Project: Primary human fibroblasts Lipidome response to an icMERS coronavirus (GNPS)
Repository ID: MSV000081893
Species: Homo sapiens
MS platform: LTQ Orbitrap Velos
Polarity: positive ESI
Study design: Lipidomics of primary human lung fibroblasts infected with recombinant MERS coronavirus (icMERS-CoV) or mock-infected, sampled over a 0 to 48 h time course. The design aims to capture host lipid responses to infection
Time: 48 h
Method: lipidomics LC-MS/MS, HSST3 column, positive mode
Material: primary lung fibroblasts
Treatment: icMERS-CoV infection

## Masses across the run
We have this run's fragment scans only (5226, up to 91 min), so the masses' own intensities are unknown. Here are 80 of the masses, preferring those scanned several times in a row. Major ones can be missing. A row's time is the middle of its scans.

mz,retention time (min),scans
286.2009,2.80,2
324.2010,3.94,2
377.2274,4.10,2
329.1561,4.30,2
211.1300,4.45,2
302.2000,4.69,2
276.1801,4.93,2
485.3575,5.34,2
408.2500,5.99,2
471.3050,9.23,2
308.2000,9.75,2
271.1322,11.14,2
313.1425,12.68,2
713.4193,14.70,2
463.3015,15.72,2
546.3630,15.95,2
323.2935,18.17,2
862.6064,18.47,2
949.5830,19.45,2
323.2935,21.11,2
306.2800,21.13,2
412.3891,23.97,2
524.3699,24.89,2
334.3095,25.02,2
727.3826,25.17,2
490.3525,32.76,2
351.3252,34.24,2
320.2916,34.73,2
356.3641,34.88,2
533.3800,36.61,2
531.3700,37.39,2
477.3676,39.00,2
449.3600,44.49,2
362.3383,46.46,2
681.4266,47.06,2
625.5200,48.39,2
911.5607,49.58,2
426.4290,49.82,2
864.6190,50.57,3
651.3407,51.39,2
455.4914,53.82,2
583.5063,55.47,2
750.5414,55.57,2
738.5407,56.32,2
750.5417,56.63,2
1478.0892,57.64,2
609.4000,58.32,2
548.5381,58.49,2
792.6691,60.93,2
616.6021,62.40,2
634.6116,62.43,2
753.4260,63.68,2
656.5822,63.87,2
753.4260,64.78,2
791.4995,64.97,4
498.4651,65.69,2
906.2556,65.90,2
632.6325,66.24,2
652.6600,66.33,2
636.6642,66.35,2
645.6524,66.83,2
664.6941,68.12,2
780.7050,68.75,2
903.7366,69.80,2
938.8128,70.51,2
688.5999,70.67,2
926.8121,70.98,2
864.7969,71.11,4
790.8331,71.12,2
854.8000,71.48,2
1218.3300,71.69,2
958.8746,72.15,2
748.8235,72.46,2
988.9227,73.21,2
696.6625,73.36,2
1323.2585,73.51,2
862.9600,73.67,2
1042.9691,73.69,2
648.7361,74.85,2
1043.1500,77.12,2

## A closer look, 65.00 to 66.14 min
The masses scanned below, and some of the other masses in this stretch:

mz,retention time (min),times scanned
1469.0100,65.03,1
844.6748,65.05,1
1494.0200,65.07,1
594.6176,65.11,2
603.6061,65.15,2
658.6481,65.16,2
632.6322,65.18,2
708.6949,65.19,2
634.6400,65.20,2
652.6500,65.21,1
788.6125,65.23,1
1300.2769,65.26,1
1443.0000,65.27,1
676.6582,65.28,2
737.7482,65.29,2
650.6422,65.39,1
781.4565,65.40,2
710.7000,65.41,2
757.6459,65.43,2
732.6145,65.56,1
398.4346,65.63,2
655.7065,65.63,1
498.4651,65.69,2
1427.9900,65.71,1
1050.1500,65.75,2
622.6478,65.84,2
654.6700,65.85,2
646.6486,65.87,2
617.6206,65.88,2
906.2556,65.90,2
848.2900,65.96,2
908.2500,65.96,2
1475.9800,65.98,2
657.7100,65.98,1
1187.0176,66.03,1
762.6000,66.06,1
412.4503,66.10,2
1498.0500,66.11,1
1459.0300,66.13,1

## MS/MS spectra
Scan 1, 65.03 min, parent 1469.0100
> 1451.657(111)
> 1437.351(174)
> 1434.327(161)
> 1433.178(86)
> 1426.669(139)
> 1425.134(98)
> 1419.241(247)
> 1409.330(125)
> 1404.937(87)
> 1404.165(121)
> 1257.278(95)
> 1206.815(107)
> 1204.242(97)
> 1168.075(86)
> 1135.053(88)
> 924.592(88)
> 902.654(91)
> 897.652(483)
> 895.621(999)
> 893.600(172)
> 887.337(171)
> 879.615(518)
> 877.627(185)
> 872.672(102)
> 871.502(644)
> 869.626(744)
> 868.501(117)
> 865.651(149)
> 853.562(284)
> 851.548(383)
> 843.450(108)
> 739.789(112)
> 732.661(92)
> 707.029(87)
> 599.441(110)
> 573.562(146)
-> Best ion formula, uncertain: C81H146NO17P2+. What was isolated is the M+2 isotope of that ion.

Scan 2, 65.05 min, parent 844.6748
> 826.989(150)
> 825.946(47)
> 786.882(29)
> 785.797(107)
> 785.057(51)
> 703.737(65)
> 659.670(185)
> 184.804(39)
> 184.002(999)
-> Best ion formula, uncertain: C48H95NO8P+. A better scan would help confirm this.

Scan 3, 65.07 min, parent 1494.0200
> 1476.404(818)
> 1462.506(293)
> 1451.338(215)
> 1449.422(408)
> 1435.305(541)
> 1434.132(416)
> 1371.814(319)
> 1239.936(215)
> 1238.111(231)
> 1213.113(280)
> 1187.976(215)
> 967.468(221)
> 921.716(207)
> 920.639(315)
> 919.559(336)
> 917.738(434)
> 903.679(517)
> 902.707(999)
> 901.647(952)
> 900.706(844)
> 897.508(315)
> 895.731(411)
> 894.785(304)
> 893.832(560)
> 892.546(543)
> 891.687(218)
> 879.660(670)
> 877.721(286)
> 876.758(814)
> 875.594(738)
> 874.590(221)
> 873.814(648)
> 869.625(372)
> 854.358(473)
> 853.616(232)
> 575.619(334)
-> Best ion formula, uncertain: C83H148NO17P2+. What was isolated is the M+1 isotope of that ion.

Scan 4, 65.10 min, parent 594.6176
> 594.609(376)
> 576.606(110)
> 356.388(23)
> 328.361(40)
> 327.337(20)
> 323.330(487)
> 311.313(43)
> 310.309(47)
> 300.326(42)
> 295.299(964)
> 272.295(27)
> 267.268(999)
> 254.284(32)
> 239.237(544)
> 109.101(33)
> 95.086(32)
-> Best ion formula, uncertain: C39H80NO2+. A better scan would help confirm this. Confidence 0.70.
Annotated peaks: m/z 239.237 C16H31O+; m/z 267.268 C18H35O+; m/z 295.299 C20H39O+; m/z 300.326 C19H42NO+; m/z 310.309 C20H40NO+; m/z 323.330 C22H43O+; m/z 576.606 C39H78NO+ (loss of H2O)

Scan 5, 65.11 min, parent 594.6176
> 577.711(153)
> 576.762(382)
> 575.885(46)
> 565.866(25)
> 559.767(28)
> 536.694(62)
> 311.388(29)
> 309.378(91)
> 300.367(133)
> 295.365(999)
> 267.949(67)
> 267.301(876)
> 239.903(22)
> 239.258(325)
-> Best ion formula, uncertain: C39H80NO2+. A better scan would help confirm this. Some main peaks are unassigned, so the spectrum may be mixed.

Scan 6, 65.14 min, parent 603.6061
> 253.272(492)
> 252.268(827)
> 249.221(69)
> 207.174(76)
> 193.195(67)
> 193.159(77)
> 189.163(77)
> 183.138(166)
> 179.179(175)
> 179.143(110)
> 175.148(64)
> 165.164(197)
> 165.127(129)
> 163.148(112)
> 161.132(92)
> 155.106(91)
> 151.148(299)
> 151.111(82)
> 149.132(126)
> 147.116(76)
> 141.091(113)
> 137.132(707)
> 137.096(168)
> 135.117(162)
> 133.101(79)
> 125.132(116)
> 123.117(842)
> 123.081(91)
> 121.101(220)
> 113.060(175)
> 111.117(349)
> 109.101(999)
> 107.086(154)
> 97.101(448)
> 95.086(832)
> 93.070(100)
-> Formula candidates: C41H79O2+ 0.55. Under C41H79O2+: assigned ions: 249.221 C17H29O+, 207.174 C14H23O+, 193.195 C14H25+, 193.159 C13H21O+, 189.163 C14H21+, 183.138 C11H19O2+, 179.179 C13H23+, 179.143 C12H19O+, 175.148 C13H19+, 165.164 C12H21+, 165.127 C11H17O+, 163.148 C12H19+, 161.132 C12H17+, 155.106 C9H15O2+, 151.148 C11H19+, 151.111 C10H15O+, 149.132 C11H17+, 147.116 C11H15+, 141.091 C8H13O2+, 137.132 C10H17+, 137.096 C9H13O+, 135.117 C10H15+, 133.101 C10H13+, 125.132 C9H17+, 123.117 C9H15+, 123.081 C8H11O+, 121.101 C9H13+, 113.060 C6H9O2+, 111.117 C8H15+, 109.101 C8H13+, 107.086 C8H11+, 97.101 C7H13+, 95.086 C7H11+, 93.070 C7H9+.

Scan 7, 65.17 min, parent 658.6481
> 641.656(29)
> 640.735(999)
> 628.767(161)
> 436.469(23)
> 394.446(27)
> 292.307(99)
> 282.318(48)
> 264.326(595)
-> The ion is C44H84NO2+. A better scan would help confirm this. Some main peaks are unassigned, so the spectrum may be mixed.

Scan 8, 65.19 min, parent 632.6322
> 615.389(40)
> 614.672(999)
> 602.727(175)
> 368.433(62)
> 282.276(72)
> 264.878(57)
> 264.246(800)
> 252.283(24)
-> The ion is C42H82NO2+. A better scan would help confirm this. Some main peaks are unassigned, so the spectrum may be mixed.

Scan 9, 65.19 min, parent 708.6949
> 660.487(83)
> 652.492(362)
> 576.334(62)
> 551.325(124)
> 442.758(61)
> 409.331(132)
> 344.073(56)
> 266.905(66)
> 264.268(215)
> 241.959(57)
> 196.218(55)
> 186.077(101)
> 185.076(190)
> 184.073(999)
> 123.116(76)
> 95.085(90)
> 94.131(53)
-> Fragments with one fitting formula: 123.116 C9H15+, 95.085 C7H11+.

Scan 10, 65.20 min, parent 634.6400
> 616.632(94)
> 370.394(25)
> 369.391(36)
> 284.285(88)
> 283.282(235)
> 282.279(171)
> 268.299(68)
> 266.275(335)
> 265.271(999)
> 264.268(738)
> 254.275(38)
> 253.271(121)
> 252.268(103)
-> Best ion formula, uncertain: C42H82NO2+. What was isolated is the M+2 isotope of that ion.

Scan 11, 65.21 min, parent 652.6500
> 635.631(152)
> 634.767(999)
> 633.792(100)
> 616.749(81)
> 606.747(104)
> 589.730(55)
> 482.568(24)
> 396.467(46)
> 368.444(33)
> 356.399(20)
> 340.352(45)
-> Reads as inorganic or metal-containing ion. Confidence 0.65.

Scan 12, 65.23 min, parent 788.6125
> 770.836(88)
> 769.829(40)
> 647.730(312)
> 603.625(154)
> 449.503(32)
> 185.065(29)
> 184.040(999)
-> Best ion formula, uncertain: C44H87NO8P+. A better scan would help confirm this.

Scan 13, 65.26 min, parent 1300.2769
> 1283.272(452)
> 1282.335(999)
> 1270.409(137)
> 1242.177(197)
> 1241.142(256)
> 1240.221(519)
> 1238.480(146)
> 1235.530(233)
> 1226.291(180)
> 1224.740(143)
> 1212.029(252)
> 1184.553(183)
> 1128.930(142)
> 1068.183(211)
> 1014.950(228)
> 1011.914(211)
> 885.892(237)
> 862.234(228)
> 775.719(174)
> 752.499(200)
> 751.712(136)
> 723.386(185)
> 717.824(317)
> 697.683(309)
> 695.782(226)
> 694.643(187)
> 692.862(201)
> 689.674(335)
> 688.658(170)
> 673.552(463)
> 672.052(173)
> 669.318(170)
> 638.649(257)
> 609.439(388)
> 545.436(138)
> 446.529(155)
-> Best ion formula, uncertain: C84H167N2O6+. Another ion of the same compound would help confirm this. Some main peaks are unassigned, so the spectrum may be mixed.

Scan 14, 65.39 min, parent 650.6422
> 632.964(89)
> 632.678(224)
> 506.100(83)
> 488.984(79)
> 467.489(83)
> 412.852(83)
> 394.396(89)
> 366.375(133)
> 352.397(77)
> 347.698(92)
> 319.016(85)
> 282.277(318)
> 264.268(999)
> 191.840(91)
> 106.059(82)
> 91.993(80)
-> Level 3: Cer 18:1;O2/24:0 | C42H83NO3 | [M+H]+.
Annotated peaks: m/z 264.268 C18H34N+; m/z 282.277 C18H36NO+

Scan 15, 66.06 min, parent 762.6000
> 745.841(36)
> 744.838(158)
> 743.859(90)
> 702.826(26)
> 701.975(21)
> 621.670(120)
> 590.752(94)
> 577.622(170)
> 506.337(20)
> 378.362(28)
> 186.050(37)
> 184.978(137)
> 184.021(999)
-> Best ion formula, uncertain: C42H85NO8P+.

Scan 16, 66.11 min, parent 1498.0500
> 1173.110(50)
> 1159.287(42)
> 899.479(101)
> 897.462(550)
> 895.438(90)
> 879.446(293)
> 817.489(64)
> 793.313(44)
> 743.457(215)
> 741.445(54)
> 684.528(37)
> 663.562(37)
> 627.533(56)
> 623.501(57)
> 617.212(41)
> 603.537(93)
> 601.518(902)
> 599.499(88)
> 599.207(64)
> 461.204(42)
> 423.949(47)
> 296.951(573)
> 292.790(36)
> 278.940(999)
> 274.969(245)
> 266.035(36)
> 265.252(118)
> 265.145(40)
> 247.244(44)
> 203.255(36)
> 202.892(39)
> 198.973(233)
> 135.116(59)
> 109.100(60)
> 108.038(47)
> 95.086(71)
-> Fragments with one fitting formula: 135.116 C10H15+, 109.100 C8H13+, 95.086 C7H11+.

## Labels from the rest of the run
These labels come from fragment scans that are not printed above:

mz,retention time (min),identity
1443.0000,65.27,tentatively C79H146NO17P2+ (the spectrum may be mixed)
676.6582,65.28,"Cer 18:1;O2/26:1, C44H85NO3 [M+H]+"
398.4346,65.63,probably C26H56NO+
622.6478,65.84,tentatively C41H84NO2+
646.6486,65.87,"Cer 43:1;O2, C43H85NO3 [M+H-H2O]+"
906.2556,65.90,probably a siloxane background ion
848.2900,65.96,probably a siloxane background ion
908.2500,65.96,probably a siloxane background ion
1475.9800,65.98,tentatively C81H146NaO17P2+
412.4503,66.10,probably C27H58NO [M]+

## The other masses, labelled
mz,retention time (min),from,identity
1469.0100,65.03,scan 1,perhaps an isotope peak of C81H146NO17P2+
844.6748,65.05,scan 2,tentatively C48H95NO8P+
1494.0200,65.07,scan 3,perhaps an isotope peak of C83H148NO17P2+
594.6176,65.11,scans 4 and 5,tentatively C39H80NO2+
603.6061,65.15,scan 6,unassigned
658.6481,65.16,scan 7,probably C44H84NO2+ (the spectrum may be mixed)
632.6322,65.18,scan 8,probably C42H82NO2+ (the spectrum may be mixed)
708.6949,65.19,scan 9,unassigned
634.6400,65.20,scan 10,perhaps an isotope peak of C42H82NO2+
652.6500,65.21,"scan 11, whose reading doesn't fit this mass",unassigned
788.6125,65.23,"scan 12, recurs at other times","tentatively C44H87NO8P+ (perhaps background, or a peak's tail)"
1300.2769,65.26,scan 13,tentatively C84H167N2O6+ (the spectrum may be mixed)
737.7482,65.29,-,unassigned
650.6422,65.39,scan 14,"Cer 18:1;O2/24:0, C42H83NO3 [M+H]+"
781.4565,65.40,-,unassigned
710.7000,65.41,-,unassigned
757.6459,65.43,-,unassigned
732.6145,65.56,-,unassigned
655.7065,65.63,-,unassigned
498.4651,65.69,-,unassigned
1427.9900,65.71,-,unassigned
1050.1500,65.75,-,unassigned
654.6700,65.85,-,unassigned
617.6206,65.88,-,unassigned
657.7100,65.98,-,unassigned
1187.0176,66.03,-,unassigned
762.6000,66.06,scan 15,tentatively C42H85NO8P+
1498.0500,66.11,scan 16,unassigned
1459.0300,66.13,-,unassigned